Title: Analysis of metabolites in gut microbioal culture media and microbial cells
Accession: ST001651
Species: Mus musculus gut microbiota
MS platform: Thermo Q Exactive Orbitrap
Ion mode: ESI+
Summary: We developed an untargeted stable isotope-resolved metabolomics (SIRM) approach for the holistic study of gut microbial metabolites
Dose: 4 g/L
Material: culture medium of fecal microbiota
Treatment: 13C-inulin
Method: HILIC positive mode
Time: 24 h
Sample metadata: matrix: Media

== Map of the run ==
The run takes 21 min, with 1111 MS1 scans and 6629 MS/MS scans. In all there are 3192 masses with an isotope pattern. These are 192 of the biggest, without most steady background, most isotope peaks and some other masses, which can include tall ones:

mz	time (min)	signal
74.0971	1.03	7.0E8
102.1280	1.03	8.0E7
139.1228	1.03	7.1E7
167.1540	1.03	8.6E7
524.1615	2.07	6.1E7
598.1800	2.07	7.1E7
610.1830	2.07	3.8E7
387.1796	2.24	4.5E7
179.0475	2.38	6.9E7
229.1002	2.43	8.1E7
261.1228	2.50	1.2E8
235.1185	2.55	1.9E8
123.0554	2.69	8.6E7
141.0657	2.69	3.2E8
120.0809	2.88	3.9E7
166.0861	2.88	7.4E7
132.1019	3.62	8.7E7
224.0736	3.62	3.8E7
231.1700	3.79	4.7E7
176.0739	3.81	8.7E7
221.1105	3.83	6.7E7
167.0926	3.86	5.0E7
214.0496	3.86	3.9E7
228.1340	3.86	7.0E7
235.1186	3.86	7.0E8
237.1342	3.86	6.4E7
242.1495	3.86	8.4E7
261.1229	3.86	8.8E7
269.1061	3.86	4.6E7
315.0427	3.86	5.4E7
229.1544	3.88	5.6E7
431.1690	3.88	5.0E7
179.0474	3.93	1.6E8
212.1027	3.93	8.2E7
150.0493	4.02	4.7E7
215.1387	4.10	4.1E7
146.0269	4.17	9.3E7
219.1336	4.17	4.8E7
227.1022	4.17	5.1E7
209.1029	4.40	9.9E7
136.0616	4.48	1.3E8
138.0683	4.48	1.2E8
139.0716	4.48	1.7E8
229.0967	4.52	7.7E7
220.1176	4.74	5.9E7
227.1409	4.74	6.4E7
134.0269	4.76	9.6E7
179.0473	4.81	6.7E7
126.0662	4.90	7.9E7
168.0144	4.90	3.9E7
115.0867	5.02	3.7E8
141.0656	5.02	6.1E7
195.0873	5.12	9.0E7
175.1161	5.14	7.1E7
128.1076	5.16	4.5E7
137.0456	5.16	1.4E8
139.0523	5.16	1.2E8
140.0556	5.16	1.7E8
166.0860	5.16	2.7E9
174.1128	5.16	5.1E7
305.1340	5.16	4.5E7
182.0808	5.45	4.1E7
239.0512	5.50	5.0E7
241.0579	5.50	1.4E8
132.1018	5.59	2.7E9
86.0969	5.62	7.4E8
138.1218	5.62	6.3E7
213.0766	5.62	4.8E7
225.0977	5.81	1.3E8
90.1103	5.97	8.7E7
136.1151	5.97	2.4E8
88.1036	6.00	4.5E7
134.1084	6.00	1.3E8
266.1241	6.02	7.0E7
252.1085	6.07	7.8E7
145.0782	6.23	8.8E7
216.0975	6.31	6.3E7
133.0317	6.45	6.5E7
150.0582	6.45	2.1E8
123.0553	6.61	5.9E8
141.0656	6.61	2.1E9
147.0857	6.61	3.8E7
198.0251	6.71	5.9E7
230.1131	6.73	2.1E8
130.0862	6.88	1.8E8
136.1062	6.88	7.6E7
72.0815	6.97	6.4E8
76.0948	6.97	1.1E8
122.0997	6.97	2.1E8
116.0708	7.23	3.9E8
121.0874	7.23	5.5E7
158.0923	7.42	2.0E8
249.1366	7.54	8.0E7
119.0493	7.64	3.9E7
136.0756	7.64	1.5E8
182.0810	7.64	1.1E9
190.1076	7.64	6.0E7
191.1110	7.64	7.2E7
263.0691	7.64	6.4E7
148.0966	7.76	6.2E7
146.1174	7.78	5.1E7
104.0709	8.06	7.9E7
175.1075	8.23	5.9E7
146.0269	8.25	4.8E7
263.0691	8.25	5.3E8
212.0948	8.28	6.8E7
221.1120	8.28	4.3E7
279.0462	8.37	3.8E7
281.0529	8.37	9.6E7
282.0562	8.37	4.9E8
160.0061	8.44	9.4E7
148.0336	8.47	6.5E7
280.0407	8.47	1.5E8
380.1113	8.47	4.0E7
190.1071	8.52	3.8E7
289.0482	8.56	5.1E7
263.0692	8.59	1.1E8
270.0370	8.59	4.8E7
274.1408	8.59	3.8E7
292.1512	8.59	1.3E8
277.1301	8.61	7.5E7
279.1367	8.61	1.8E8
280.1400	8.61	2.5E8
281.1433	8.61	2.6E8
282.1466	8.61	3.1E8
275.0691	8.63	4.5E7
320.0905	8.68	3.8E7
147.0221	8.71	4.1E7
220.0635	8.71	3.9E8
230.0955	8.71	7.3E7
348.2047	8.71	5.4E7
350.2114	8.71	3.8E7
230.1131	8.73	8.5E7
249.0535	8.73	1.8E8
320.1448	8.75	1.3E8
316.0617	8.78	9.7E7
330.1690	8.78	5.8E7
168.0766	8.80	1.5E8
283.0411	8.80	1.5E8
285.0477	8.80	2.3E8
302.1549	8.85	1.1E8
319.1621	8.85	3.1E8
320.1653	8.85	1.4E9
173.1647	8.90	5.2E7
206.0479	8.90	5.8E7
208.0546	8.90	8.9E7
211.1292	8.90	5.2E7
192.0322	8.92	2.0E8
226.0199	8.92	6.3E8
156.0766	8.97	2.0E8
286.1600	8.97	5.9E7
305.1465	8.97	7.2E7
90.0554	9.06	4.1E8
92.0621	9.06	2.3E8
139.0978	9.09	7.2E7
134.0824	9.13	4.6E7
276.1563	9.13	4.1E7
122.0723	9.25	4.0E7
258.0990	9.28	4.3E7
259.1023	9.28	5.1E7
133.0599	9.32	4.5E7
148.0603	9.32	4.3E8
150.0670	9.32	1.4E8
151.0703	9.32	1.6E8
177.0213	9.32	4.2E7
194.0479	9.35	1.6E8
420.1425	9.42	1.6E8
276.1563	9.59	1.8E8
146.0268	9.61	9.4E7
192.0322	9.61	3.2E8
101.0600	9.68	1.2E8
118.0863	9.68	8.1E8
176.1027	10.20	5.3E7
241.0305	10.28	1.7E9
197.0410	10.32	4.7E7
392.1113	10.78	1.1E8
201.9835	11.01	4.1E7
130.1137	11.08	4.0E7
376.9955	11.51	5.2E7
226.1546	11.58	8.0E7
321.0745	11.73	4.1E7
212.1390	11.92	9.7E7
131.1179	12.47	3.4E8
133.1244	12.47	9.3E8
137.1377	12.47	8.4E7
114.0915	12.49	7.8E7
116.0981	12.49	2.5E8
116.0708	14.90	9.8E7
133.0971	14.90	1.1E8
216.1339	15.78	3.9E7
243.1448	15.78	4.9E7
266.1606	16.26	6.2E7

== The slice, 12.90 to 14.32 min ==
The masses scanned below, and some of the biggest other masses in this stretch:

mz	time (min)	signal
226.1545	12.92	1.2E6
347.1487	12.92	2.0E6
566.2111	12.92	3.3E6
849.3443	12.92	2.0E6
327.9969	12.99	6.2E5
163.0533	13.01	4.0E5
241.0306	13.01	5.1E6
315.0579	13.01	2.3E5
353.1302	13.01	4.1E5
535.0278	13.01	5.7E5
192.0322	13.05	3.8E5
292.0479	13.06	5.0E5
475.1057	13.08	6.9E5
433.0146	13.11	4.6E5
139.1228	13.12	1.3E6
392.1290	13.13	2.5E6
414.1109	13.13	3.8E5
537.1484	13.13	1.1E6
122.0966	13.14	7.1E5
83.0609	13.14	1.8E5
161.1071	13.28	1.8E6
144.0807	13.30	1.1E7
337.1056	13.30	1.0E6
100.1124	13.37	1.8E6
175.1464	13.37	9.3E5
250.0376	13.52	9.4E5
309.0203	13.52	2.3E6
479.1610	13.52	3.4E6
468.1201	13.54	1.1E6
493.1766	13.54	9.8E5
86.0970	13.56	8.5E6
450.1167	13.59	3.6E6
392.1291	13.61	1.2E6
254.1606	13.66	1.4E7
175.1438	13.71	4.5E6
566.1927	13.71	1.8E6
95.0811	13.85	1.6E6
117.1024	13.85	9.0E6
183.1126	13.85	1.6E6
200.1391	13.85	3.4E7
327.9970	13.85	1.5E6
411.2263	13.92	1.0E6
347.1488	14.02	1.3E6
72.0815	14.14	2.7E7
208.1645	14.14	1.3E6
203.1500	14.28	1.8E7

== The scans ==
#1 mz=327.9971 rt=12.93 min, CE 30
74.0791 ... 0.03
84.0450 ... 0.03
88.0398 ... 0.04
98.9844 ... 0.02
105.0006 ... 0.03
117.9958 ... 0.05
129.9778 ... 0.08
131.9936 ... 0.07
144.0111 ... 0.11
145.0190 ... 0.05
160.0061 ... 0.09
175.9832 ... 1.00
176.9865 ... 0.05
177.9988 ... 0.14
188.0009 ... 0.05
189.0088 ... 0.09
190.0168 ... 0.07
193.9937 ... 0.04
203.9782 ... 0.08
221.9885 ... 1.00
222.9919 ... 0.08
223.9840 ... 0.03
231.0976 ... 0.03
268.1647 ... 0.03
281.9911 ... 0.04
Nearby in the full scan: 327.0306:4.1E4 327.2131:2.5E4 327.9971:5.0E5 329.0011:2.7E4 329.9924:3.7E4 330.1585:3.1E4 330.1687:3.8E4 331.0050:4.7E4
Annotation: Tentative composition C9H14NO6S3+. (p = 0.61).
Fragment ions: m/z 88.0398 C3H6NO2+; m/z 117.9958 C3H4NO2S+; m/z 144.0111 C5H6NO2S+; m/z 160.0061 C5H6NO3S+; m/z 175.9832 C5H6NO2S2+; m/z 177.9988 C5H8NO2S2+; m/z 188.0009 C6H6NO4S+; m/z 190.0168 C6H8NO4S+; m/z 193.9937 C5H8NO3S2+; m/z 203.9782 C6H6NO3S2+; m/z 221.9885 C6H8NO4S2+

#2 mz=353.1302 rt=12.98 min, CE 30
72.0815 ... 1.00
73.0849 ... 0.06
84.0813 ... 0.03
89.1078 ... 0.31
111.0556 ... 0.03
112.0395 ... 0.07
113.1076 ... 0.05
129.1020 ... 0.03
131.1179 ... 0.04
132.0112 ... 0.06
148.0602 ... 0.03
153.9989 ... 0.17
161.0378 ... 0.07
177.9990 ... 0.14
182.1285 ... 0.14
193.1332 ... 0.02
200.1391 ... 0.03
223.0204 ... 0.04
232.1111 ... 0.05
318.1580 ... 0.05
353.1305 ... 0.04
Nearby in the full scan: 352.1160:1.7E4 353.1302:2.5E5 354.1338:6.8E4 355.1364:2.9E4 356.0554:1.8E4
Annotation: Low-mass fragments fit 113.1076 C6H13N2+, 112.0395 C5H6NO2+, 89.1078 C4H13N2+, 72.0815 C4H10N+. Formula candidates: C11H21N4O9+, score 0.32; C12H25N4O4S2+, score 0.10.

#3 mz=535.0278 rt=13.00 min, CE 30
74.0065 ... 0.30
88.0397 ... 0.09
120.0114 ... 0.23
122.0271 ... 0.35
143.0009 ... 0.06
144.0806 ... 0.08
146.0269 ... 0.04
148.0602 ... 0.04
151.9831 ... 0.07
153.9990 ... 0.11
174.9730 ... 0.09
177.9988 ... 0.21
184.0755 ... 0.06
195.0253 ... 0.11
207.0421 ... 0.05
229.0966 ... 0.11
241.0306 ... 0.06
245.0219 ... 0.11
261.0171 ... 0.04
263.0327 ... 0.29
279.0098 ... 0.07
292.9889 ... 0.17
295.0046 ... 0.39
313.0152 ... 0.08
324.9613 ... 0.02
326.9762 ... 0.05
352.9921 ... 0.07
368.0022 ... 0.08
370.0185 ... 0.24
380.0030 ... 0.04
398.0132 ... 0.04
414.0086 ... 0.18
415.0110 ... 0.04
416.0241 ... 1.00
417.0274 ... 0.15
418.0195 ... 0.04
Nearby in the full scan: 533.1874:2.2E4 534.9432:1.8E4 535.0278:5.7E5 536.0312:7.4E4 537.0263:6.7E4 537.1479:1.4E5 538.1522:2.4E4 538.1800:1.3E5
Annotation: Low-mass fragments fit 144.0806 C10H10N+, 88.0397 C3H6NO2+.

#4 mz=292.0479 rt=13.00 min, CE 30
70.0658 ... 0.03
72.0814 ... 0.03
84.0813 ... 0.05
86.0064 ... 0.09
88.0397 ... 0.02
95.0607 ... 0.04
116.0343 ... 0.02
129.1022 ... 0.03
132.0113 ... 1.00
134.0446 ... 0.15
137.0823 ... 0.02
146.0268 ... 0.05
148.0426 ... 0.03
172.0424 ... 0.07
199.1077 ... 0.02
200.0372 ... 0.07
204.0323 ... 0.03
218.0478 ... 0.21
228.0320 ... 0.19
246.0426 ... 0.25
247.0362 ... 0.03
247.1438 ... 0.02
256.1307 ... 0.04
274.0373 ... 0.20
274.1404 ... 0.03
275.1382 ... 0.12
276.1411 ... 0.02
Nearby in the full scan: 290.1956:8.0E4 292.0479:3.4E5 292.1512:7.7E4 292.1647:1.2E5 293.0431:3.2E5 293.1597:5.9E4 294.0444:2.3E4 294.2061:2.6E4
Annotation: C10H14NO7S+ fits the precursor's mass; [M+H]+ of C10H13NO7S. Structure not assigned.
Fragment ions: m/z 84.0813 C5H10N+; m/z 86.0064 C3H4NS+; m/z 132.0113 C4H6NO2S+; m/z 134.0446 C4H8NO4+; m/z 146.0268 C5H8NO2S+; m/z 172.0424 C7H10NO2S+; m/z 200.0372 C8H10NO3S+; m/z 218.0478 C8H12NO4S+; m/z 228.0320 C9H10NO4S+; m/z 246.0426 C9H12NO5S+; m/z 274.0373 C10H12NO6S+

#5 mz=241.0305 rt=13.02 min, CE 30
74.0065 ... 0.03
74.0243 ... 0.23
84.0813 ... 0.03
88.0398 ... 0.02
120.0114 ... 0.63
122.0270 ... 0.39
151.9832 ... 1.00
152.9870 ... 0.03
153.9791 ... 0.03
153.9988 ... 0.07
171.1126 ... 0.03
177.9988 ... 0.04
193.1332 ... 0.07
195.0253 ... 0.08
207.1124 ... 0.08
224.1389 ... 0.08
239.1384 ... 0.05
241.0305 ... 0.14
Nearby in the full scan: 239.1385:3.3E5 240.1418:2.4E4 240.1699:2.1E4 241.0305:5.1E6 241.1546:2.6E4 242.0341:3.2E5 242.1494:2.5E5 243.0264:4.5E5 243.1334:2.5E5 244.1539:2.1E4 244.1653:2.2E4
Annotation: Cystine, C6H12N2O4S2, [M+H]+, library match (level 2). SMILES NC(CSSCC(N)C(=O)O)C(=O)O.
Fragment ions: m/z 74.0065 C2H4NS+; m/z 74.0243 C2H4NO2+; m/z 88.0398 C3H6NO2+; m/z 120.0114 C3H6NO2S+; m/z 122.0270 C3H8NO2S+; m/z 151.9832 C3H6NO2S2+; m/z 153.9988 C3H8NO2S2+; m/z 177.9988 C5H8NO2S2+; m/z 195.0253 C5H11N2O2S2+; m/z 241.0305 precursor

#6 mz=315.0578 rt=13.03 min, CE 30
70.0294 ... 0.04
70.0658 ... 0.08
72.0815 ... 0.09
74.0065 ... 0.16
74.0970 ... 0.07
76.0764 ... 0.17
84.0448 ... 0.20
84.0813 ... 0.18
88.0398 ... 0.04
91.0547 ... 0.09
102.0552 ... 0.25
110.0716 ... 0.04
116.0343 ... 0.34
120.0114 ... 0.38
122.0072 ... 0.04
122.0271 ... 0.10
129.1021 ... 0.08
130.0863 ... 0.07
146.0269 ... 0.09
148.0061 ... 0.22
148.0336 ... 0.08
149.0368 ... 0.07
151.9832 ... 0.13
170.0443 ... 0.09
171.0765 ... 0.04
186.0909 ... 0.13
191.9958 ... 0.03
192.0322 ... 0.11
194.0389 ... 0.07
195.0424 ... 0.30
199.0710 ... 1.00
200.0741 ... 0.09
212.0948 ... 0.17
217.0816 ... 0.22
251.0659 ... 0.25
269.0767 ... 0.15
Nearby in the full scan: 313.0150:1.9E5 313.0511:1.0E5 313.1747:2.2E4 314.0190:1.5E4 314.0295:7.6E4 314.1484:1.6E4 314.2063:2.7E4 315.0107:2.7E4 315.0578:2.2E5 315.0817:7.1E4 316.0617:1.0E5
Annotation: Mass differences fit H3PO4 to 217.0816. Low-mass fragments fit 130.0863 C6H12NO2+, 129.1021 C6H13N2O+, 116.0343 C4H6NO3+, 102.0552 C4H8NO2+, 91.0547 C7H7+, 84.0813 C5H10N+, 84.0448 C4H6NO+, 76.0764 C3H10NO+, 74.0970 C4H12N+, 72.0815 C4H10N+, 70.0658 C4H8N+. Possible markers: 84.0813 (lysine or pipecolate immonium), 84.0448 (glutamate or glutamine fragment).

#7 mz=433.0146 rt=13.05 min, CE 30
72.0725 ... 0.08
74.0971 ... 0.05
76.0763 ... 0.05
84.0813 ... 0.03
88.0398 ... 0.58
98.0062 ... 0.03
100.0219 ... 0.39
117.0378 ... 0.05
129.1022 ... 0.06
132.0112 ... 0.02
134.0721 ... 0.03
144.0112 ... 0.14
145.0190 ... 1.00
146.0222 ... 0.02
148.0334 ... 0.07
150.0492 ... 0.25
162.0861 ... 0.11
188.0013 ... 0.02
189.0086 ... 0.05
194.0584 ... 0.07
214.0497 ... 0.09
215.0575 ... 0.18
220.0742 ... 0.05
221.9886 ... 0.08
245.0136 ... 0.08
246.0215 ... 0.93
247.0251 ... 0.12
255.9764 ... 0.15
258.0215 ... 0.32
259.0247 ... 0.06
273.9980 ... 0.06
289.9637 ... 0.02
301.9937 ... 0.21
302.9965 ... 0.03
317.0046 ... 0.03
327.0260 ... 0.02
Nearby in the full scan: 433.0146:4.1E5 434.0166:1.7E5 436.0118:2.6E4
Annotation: Low-mass fragments fit 129.1022 C6H13N2O+, 88.0398 C3H6NO2+, 76.0763 C3H10NO+, 74.0971 C4H12N+.

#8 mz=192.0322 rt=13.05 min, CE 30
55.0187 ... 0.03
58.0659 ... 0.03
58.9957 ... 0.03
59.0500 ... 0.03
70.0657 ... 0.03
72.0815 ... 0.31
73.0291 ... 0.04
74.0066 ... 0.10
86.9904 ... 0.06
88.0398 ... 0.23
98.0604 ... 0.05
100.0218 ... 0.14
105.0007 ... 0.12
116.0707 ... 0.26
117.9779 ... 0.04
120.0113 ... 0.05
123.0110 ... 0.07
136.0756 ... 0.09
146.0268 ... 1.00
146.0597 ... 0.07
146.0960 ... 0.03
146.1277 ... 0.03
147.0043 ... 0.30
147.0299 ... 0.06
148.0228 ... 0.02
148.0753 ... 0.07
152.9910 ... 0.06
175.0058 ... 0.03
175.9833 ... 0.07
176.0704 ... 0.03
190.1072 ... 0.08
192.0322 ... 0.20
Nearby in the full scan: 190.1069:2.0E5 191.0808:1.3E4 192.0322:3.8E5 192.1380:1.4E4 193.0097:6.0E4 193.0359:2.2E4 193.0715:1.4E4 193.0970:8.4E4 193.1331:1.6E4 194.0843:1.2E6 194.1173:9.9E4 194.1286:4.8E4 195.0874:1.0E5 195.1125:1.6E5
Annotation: Likely formula C6H9NO4S ([M+H]+, ion C6H10NO4S+). (p = 0.94). Class: Carboxylic acids and derivatives.
Fragment ions: m/z 72.0815 C4H10N+; m/z 73.0291 C3H5O2+; m/z 74.0066 C2H4NS+; m/z 86.9904 C3H3OS+; m/z 88.0398 C3H6NO2+; m/z 98.0604 C5H8NO+; m/z 100.0218 C4H6NS+; m/z 105.0007 C3H5O2S+; m/z 116.0707 C5H10NO2+; m/z 120.0113 C3H6NO2S+; m/z 123.0110 C3H7O3S+; m/z 146.0268 C5H8NO2S+; m/z 192.0322 precursor
Possible structures for C6H9NO4S [M+H]+ (probability): thiomorpholine-3,5-dicarboxylic acid, O=C(O)C1CSCC(C(=O)O)N1: 0.14; 2-methyl-1,3-thiazolidine-2,4-dicarboxylic acid, CC1(C(=O)O)NC(C(=O)O)CS1: 0.09; 2-(carboxymethyl)-1,3-thiazolidine-4-carboxylic acid, O=C(O)CC1NC(C(=O)O)CS1: 0.05; something else: 0.72

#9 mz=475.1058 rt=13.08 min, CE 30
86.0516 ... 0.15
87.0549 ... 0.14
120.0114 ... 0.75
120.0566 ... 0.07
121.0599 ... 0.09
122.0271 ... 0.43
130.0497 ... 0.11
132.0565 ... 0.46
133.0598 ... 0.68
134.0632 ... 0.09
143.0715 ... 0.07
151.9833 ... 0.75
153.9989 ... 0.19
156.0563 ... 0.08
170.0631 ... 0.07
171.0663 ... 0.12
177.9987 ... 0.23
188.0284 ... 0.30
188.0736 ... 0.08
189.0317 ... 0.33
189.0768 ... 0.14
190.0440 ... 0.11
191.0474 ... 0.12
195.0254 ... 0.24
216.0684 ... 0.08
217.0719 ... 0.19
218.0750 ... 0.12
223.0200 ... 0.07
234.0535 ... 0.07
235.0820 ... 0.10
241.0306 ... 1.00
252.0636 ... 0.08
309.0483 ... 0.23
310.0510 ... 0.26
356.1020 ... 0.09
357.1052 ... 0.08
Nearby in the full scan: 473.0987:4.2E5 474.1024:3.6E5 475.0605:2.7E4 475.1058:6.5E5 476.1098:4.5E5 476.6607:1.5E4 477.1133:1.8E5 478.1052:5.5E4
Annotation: Low-mass fragments fit 130.0497 C5H8NO3+, 87.0549 C3H7N2O+.

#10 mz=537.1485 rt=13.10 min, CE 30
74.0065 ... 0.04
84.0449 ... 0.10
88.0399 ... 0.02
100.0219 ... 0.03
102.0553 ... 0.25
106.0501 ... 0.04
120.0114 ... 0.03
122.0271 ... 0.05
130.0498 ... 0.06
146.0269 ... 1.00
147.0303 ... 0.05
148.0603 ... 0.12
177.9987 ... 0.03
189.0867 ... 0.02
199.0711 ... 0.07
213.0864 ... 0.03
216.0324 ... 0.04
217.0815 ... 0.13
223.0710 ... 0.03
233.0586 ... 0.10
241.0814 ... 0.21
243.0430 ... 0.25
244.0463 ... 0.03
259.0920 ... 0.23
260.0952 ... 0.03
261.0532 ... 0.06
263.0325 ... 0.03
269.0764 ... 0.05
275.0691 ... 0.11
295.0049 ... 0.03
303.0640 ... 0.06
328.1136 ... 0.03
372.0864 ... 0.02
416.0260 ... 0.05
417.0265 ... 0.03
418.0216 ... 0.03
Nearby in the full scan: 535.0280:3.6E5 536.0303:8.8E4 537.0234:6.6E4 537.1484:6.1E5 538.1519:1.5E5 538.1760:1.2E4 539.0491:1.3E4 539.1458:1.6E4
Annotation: Low-mass fragments fit 130.0498 C5H8NO3+, 102.0553 C4H8NO2+, 84.0449 C4H6NO+.

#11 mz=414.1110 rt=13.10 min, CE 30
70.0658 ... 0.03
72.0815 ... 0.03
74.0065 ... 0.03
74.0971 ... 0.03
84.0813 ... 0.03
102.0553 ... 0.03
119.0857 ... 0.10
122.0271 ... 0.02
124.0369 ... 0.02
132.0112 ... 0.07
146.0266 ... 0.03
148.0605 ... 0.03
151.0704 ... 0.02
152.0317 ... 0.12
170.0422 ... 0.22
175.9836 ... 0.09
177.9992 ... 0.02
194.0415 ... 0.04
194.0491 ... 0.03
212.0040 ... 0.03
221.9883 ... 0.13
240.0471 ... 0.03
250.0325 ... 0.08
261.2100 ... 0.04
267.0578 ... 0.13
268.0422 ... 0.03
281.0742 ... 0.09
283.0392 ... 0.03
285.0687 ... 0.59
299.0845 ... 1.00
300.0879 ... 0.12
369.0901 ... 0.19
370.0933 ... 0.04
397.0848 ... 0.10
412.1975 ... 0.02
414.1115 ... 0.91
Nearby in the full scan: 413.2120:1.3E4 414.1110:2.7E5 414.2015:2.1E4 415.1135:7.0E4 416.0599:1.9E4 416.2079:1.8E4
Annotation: Likely formula C14H21N3O10 ([M+Na]+, ion C14H21N3NaO10+). This ion alone may not settle the call. (p = 0.88).
Fragment ions: m/z 119.0857 C9H11+; m/z 152.0317 C5H7NNaO3+; m/z 170.0422 C5H9NNaO4+; m/z 175.9836 C4H2NO7+; m/z 221.9883 C5H4NO9+; m/z 250.0325 C9H9NNaO6+; m/z 281.0742 C10H14N2NaO6+; m/z 285.0687 C9H14N2NaO7+; m/z 299.0845 C10H16N2NaO7+; m/z 369.0901 C13H18N2NaO9+; m/z 397.0848 C14H18N2NaO10+; m/z 414.1115 precursor

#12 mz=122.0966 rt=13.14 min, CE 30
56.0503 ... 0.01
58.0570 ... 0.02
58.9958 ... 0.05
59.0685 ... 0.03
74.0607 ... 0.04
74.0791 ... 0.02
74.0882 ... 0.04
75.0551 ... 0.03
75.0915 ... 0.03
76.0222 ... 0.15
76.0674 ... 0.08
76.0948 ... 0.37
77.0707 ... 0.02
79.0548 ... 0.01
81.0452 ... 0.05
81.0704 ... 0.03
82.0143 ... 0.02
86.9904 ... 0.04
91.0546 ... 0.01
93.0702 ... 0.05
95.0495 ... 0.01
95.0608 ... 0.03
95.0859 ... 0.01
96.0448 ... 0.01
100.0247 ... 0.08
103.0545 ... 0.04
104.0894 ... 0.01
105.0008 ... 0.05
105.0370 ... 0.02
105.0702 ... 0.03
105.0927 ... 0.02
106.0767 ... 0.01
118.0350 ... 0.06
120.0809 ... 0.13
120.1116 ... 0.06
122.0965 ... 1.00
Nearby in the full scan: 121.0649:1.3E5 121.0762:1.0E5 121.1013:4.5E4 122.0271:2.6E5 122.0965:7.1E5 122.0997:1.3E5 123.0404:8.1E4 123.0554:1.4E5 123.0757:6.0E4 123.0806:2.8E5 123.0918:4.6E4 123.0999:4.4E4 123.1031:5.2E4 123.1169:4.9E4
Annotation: Tentative composition C8H12N+. This ion alone may not settle the call.

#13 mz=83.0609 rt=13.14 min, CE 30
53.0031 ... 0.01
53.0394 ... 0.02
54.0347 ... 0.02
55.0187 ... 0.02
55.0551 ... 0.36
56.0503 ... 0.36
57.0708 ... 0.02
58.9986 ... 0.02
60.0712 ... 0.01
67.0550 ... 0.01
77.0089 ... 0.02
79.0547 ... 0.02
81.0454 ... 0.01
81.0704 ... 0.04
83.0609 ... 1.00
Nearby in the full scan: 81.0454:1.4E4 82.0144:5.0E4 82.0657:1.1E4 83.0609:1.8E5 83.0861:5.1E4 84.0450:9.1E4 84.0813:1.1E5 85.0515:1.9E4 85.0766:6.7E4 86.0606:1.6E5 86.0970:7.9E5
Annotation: Mass differences fit HCN to 56.0503.

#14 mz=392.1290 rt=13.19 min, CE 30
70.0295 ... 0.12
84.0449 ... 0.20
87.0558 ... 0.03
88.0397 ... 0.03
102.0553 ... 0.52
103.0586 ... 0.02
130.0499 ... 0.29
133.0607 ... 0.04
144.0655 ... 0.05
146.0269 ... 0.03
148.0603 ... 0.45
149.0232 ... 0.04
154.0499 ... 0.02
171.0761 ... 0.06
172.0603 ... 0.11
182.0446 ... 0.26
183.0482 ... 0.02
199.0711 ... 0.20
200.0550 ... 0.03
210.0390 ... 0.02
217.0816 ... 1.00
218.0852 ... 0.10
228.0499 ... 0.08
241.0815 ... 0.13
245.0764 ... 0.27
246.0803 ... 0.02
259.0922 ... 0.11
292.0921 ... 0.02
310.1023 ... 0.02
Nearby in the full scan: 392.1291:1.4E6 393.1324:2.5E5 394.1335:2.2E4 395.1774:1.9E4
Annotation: Elutes with scan 11, and together they fit one molecule, C14H21N3O10, as [M+Na]+ there and [M+H]+ here. Tentatively Asp-Glu-Glu, NC(CC(=O)O)C(=O)NC(CCC(=O)O)C(=O)NC(CCC(=O)O)C(=O)O or a related isomer (C14H21N3O10, [M+H]+). (p = 0.51).
Fragment ions: m/z 70.0295 C3H4NO+; m/z 84.0449 C4H6NO+; m/z 102.0553 C4H8NO2+; m/z 130.0499 C5H8NO3+; m/z 133.0607 C4H9N2O3+; m/z 144.0655 C6H10NO3+; m/z 148.0603 C5H10NO4+; m/z 171.0761 C7H11N2O3+; m/z 172.0603 C7H10NO4+; m/z 182.0446 C8H8NO4+; m/z 199.0711 C8H11N2O4+; m/z 217.0816 C8H13N2O5+; m/z 228.0499 C9H10NO6+; m/z 241.0815 C10H13N2O5+; m/z 245.0764 C9H13N2O6+; m/z 259.0922 C10H15N2O6+
Possible structures for C14H21N3O10 [M+H]+ (probability): Asp-Glu-Glu, NC(CC(=O)O)C(=O)NC(CCC(=O)O)C(=O)NC(CCC(=O)O)C(=O)O: 0.29; something else: 0.71

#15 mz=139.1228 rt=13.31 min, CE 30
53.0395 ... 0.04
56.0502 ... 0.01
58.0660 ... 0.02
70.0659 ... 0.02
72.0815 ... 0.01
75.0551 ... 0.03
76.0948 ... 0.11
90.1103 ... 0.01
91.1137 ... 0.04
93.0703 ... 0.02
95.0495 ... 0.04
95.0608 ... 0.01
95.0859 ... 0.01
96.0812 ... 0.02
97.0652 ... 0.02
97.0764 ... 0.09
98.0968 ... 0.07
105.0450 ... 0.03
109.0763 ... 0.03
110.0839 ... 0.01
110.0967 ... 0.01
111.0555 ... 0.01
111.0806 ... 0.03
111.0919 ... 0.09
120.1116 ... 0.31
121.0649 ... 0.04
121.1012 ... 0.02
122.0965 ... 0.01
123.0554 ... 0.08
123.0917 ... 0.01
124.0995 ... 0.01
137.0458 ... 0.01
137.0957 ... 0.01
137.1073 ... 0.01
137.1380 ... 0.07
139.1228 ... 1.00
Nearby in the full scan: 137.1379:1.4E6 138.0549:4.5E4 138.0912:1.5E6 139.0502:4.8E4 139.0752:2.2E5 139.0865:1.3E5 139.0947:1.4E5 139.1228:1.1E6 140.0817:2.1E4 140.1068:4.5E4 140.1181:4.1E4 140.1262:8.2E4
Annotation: Tentative composition C8H15N2+.

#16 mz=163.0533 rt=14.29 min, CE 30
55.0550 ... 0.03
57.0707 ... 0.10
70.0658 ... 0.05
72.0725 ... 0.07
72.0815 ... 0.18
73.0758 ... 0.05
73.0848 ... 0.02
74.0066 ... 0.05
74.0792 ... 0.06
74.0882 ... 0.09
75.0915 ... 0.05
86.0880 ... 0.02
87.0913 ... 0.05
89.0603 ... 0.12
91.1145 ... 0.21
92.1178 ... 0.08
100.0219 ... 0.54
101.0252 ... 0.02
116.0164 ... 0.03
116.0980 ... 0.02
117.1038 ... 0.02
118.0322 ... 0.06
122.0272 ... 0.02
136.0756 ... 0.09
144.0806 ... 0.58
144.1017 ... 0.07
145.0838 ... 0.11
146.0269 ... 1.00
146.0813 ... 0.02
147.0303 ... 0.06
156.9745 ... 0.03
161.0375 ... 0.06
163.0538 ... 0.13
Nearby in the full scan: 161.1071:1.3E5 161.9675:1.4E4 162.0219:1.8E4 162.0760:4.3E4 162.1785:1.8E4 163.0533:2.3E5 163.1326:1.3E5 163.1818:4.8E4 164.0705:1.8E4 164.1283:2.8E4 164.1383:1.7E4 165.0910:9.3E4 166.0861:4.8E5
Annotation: The ion is C5H11N2O2S+. (p = 1.00).
Fragment ions: m/z 57.0707 C4H9+; m/z 70.0658 C4H8N+; m/z 72.0815 C4H10N+; m/z 73.0758 C3H9N2+; m/z 74.0066 C2H4NS+; m/z 75.0915 C3H11N2+; m/z 87.0913 C4H11N2+; m/z 89.0603 C4H9O2+; m/z 100.0219 C4H6NS+; m/z 118.0322 C4H8NOS+; m/z 146.0269 C5H8NO2S+; m/z 163.0538 precursor
Possible structures for C5H10N2O2S [M+H]+ (probability): 2-amino-3-(2-iminoethylsulfanyl)propanoic acid, N=CCSCC(N)C(=O)O: 0.18; NCC1NC(C(=O)O)CS1 (in silico): 0.12; something else: 0.70

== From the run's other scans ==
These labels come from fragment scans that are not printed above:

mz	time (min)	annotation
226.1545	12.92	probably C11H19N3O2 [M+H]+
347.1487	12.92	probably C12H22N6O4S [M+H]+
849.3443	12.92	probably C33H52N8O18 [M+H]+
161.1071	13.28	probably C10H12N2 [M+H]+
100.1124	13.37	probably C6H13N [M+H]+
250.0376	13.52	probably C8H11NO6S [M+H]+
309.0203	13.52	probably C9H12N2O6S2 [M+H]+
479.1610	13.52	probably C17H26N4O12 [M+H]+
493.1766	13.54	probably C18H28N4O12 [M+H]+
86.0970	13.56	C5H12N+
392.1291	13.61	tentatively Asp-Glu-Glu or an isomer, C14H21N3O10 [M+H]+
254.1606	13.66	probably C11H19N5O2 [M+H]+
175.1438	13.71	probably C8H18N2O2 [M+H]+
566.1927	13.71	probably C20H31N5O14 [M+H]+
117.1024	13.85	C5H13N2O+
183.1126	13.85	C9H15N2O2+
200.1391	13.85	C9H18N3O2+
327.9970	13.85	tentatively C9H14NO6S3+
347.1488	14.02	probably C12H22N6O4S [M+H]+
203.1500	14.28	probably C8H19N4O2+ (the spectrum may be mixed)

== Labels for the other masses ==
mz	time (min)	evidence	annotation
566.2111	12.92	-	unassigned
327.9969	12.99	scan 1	tentatively C9H14NO6S3+
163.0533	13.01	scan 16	C5H11N2O2S+
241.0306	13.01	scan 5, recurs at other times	putatively Cystine, C6H12N2O4S2 [M+H]+ (perhaps background, or a peak's tail)
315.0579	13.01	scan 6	unassigned
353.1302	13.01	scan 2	unassigned
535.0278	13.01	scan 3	unassigned
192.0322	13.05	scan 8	probably C6H9NO4S [M+H]+
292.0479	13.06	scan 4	probably C10H13NO7S [M+H]+
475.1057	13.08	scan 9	unassigned
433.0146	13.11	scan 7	unassigned
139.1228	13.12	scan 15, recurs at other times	tentatively C8H15N2+ (perhaps background, or a peak's tail)
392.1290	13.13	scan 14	tentatively Asp-Glu-Glu or an isomer, C14H21N3O10 [M+H]+
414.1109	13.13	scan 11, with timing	probably [M+Na]+ of the molecule that gives 392.1290 (tentatively Asp-Glu-Glu or an isomer)
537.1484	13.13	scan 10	unassigned
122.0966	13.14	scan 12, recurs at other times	tentatively C8H12N+ (perhaps background, or a peak's tail)
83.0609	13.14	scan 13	unassigned
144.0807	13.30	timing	probably [M+H-NH3]+ of the molecule that gives 161.1071 (C10H12N2)
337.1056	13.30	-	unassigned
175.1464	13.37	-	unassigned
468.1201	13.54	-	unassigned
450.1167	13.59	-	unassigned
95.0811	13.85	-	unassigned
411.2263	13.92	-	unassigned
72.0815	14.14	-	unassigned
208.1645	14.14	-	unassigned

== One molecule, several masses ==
- At 13.13 min, 2 masses probably come from one molecule, tentatively Asp-Glu-Glu or an isomer (C14H21N3O10): 392.1290 [M+H]+ and 414.1109 [M+Na]+.
- At 13.28 min, 2 masses probably come from one molecule, C10H12N2: 161.1071 [M+H]+ and 144.0807 [M+H-NH3]+.